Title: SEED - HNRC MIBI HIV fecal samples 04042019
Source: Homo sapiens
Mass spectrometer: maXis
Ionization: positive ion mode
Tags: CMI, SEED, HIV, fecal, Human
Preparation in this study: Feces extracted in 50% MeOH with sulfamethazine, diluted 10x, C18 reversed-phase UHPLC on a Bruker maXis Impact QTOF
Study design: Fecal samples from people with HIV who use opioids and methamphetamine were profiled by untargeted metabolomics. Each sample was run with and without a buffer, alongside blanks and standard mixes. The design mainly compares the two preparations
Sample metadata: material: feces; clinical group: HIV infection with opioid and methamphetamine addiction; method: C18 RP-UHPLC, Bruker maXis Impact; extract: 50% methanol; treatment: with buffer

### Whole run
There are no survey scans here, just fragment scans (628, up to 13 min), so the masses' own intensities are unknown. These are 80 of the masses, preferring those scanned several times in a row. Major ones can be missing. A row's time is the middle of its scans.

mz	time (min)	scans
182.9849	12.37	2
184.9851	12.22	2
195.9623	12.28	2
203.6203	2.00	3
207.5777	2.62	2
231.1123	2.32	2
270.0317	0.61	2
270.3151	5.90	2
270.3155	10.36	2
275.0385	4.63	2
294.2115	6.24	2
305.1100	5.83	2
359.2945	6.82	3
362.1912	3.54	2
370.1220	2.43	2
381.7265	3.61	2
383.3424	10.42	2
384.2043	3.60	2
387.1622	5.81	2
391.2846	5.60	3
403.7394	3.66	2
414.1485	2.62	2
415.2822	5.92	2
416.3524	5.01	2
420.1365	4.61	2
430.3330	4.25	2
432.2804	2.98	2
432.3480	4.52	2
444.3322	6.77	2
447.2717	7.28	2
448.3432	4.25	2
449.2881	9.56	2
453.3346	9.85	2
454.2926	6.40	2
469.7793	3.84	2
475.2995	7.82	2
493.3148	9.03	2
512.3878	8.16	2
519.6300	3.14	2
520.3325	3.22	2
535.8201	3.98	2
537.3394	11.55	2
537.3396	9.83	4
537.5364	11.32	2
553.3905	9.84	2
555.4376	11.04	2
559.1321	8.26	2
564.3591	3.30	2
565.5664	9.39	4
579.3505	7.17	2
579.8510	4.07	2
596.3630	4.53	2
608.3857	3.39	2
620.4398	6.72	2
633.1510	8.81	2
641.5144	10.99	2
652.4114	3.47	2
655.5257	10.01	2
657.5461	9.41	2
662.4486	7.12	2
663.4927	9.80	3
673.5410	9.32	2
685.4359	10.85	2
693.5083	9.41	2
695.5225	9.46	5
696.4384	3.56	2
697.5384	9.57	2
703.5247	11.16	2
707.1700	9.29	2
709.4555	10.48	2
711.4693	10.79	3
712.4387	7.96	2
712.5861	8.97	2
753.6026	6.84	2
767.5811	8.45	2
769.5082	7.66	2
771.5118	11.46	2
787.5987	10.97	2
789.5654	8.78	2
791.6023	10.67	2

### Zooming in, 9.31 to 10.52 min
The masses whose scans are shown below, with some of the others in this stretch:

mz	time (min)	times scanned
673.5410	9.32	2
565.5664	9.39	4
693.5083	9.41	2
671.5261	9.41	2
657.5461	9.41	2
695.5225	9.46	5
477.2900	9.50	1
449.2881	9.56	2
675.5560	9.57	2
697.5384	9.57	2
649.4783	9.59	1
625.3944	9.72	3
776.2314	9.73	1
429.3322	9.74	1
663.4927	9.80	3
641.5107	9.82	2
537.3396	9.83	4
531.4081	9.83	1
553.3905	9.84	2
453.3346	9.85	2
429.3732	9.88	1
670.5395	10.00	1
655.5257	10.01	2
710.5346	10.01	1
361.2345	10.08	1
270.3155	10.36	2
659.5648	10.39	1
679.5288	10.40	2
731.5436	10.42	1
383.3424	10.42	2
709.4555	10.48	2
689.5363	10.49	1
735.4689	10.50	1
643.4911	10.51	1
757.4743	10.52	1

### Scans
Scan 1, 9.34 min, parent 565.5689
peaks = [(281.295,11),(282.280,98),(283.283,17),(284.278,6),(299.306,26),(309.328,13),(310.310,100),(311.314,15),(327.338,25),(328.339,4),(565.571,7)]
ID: Ion formula probably C36H73N2O2+. This spectrum alone may not be enough to confirm it.

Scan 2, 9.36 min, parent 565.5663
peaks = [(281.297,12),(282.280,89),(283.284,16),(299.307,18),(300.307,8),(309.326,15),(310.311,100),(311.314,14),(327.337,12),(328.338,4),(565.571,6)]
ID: The ion is C36H73N2O2+.

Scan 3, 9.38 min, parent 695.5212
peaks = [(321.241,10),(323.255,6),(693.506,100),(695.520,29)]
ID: Ion formula probably C42H72NaO6+.

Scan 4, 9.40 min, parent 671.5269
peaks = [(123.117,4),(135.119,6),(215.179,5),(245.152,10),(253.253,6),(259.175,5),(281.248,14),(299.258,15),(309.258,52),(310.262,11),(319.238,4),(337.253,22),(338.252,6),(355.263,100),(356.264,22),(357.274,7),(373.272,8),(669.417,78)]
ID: Ion C42H71O6+, likely [M+H]+ of C42H70O6; structure open. Likely class: Steroids and steroid derivatives.
Assigned peaks:
- 373.272: C24H37O3+
- 355.263: C24H35O2+
- 309.258: C23H33+
- 299.258: C18H35O3+
- 253.253: C17H33O+
- 245.152: C16H21O2+
- 215.179: C16H23+
- 123.117: C9H15+

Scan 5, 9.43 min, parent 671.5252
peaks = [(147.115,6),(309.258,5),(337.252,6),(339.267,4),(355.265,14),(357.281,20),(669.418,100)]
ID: The ion is C42H71O6+. This scan alone may not settle the call. Much of the strong signal is not assigned to this ion.

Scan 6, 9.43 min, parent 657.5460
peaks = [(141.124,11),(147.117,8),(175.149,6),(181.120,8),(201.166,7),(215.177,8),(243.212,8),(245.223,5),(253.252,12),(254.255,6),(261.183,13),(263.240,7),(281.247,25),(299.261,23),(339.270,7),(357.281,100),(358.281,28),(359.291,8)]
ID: Ion formula probably C42H73O5+. This scan alone may not settle the call.

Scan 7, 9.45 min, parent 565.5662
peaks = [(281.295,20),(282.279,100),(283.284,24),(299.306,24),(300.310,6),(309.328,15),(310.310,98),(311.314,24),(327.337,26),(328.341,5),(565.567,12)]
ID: [M+H]+ of C36H72N2O2; probably N-[2-(hexadecanoylamino)ethyl]octadecanamide, CCCCCCCCCCCCCCCCCC(=O)NCCNC(=O)CCCCCCCCCCCCCCC or a near isomer.
Assigned peaks:
- 565.567: C36H73N2O2+ (precursor)
- 327.337: C20H43N2O+
- 310.310: C20H40NO+
- 299.306: C18H39N2O+
- 282.279: C18H36NO+
- 281.295: C18H37N2+

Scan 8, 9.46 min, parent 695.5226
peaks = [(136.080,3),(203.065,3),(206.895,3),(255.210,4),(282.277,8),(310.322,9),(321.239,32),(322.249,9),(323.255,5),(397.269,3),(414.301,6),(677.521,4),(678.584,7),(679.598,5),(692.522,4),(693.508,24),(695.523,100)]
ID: Ion formula probably C42H72NaO6+.
Assigned peaks:
- 695.523: C42H72NaO6+ (precursor)
- 397.269: C24H38NaO3+
- 323.255: C18H36NaO3+
- 322.249: C20H34O3+•
- 321.239: C18H34NaO3+
- 255.210: C19H27+

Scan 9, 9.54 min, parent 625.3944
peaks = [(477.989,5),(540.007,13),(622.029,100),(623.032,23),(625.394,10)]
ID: Ion formula probably C32H58NaO10+. This ion alone may not settle the call. Much of the strong signal is not assigned to this ion.

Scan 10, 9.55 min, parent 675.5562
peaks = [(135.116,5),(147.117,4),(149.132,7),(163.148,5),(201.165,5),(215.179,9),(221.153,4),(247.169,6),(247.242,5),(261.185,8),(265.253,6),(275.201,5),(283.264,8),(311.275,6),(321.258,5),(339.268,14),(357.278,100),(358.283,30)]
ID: Ion C42H75O6+, likely [M+H]+ of C42H74O6; structure open.
Assigned peaks:
- 357.278: C24H37O2+
- 339.268: C24H35O+
- 321.258: C24H33+
- 275.201: C18H27O2+
- 261.185: C17H25O2+
- 247.242: C18H31+
- 247.169: C16H23O2+
- 221.153: C14H21O2+
- 215.179: C16H23+
- 163.148: C12H19+
- 149.132: C11H17+
- 147.117: C11H15+
- 135.116: C10H15+
Structure candidates for C42H74O6 [M+H]+, most likely first:
- CCCCCCC(O)CCCCCCCCCCC(=O)OC1CCC2(C)C(CCC3C2CC(O)C2(C)C(C(C)CCC(=O)O)CCC32)C1 (in silico): 8%
- CCCCCCC(O)CCCCCCCCCCC(=O)OC1CCC2(C)C(C1)CC(O)C1C2CCC2(C)C(C(C)CCC(=O)O)CCC12 (in silico): 6%
- something else: 86%

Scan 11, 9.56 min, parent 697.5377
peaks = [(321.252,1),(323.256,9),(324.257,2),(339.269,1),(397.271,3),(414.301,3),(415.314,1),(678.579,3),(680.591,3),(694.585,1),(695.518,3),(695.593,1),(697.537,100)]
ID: Elutes with scan 10, and together they fit one molecule, C42H74O6, as [M+H]+ there and [M+Na]+ here. That would make the ion C42H74NaO6+.

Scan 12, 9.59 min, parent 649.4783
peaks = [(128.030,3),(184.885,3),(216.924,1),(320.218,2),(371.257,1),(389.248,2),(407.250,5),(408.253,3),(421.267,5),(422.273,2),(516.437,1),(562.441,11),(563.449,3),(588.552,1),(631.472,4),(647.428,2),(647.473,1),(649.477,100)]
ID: Ion C35H66N2NaO7+, likely [M+Na]+ of C35H66N2O7; structure open.
Assigned peaks:
- 649.477: C35H66N2NaO7+ (precursor)
- 562.441: C32H61NNaO5+ (loss of C3H5NO2)
- 516.437: C31H59NNaO3+
- 421.267: C21H38N2NaO5+
- 407.250: C20H36N2NaO5+
- 320.218: C17H31NNaO3+
Structure candidates for C35H66N2O7 [M+Na]+, most likely first:
- CCCCCCCCCCCCCCC(=O)OC(CCCCCCC)CCCCCCC(=O)NCC(=O)NC(CO)C(=O)O: 9%
- CC(C)CCCCCCCCCCCC(=O)OC(CCCCCCCCCC(C)C)CC(=O)NCC(=O)NC(CO)C(=O)O (in silico): 7%
- NAGlySer 14:0/16:0, CCCCCCCCCCCCCC(=O)OC(CCCCCCCC)CCCCCCC(=O)NCC(=O)NC(CO)C(=O)O: 7%
- CC(C)CCCCCCCCCCC(=O)OC(CCCCCCCCCCC(C)C)CC(=O)NCC(=O)NC(CO)C(=O)O (in silico): 5%
- something else: 72%

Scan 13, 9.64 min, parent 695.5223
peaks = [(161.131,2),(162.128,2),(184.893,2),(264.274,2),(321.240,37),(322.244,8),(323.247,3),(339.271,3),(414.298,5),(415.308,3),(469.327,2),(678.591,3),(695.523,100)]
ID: [M+Na]+ of C42H72O6; probably CCCCCCCCC=CCCCCCCCC(=O)OC1CCC2(C)C(C1)CC(O)C1C2CC(O)C2(C)C(C(C)CCC(=O)O)CCC12 or a near isomer. Likely class: Steroids and steroid derivatives. This ion alone may not settle the call.
Assigned peaks:
- 695.523: C42H72NaO6+ (precursor)
- 469.327: C28H46NaO4+

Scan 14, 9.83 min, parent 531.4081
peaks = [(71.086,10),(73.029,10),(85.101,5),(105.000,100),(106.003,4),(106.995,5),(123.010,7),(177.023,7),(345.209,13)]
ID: Ion C30H59O5S+, likely [M+H]+ of C30H58O5S; structure open. Likely class: Carboxylic acids and derivatives.
Assigned peaks:
- 345.209: C18H33O4S+
- 123.010: C3H7O3S+
- 105.000: C3H5O2S+
- 85.101: C6H13+
- 73.029: C3H5O2+
- 71.086: C5H11+
Structure candidates for C30H58O5S [M+H]+, most likely first:
- Didodecyl 3,3'-sulphinylbispropionate, CCCCCCCCCCCCOC(=O)CC[S+]([O-])CCC(=O)OCCCCCCCCCCCC: 44%
- CCCCCCCCCCCCOC(=O)CCSCCC(=O)OCCCCCCC(O)CCCCC: 4%
- CCCCCCCCCCCCOC(=O)CCSCC(O)C(=O)OCCCCCCCCCCCC: 3%
- CCCCCCCCCCCCOC(=O)CCSCCC(=O)OCCCCCCCCCCCCO (in silico): 3%
- something else: 46%

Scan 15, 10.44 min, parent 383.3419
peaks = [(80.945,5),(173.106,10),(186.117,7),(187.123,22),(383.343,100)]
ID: The ion is C26H43N2+. Likely class: Azoles.
Assigned peaks:
- 383.343: C26H43N2+ (precursor)
- 187.123: C12H15N2+
Structure candidates for C26H43N2 [M]+, most likely first:
- 3-tetradecyl-2-(2,4,6-trimethylphenyl)-1H-imidazol-3-ium, CCCCCCCCCCCCCC[n+]1cc[nH]c1-c1c(C)cc(C)cc1C: 22%
- 1-phenyl-2-propyl-3-tetradecylimidazol-3-ium, CCCCCCCCCCCCCC[n+]1ccn(-c2ccccc2)c1CCC: 6%
- 1-phenyl-2-propan-2-yl-3-tetradecylimidazol-3-ium, CCCCCCCCCCCCCC[n+]1ccn(-c2ccccc2)c1C(C)C: 4%
- something else: 68%

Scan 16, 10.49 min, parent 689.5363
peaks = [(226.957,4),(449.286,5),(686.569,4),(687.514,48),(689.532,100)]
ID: Reads as inorganic or metal-containing ion.

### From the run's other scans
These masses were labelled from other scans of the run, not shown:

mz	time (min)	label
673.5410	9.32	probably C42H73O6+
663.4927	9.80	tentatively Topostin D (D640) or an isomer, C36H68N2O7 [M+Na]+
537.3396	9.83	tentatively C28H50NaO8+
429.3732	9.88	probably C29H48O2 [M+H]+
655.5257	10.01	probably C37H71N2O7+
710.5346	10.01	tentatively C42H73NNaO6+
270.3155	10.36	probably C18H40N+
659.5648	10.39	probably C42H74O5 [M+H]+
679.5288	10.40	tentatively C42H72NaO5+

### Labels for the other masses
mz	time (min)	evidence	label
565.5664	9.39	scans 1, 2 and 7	likely N-[2-(hexadecanoylamino)ethyl]octadecanamide or an isomer, C36H72N2O2 [M+H]+, usually a lab contaminant
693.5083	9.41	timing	probably [M+Na]+ of the molecule that gives 671.5261 (C42H70O6)
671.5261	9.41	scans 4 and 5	probably C42H70O6 [M+H]+
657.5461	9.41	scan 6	tentatively C42H73O5+
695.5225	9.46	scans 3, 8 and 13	likely CCCCCCCCC=CCCCCCCCC(=O)OC1CCC2(C)C(C1)CC(O)C1C2CC(O)C2(C)C(C(C)CCC(=O)O)CCC12 or an isomer, C42H72O6 [M+Na]+
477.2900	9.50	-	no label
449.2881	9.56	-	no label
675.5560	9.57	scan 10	probably C42H74O6 [M+H]+
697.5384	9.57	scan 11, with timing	probably [M+Na]+ of the molecule that gives 675.5560 (C42H74O6)
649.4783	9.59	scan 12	probably C35H66N2O7 [M+Na]+
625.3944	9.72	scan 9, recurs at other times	tentatively C32H58NaO10+ (the spectrum may be mixed) (perhaps background, or a peak's tail)
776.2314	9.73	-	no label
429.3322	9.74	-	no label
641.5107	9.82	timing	probably [M+H]+ of the molecule that gives 663.4927 (tentatively Topostin D (D640) or an isomer)
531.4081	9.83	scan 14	probably C30H58O5S [M+H]+
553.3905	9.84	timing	probably [M+Na]+ of the molecule that gives 531.4081 (C30H58O5S)
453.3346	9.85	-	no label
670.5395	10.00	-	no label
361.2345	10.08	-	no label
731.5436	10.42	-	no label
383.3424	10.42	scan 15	C26H43N2+
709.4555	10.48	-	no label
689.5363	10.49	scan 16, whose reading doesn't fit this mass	no label
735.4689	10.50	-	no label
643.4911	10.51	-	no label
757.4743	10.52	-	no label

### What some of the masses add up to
- At 9.41 min, 2 masses probably come from one molecule, C42H70O6: 671.5261 [M+H]+ and 693.5083 [M+Na]+.
- At 9.57 min, 2 masses probably come from one molecule, C42H74O6: 675.5560 [M+H]+ and 697.5384 [M+Na]+.
- At 9.80 min, 2 masses probably come from one molecule, tentatively Topostin D (D640) or an isomer (C36H68N2O7): 663.4927 [M+Na]+ and 641.5107 [M+H]+.
- At 9.83 min, 2 masses probably come from one molecule, C30H58O5S: 531.4081 [M+H]+ and 553.3905 [M+Na]+.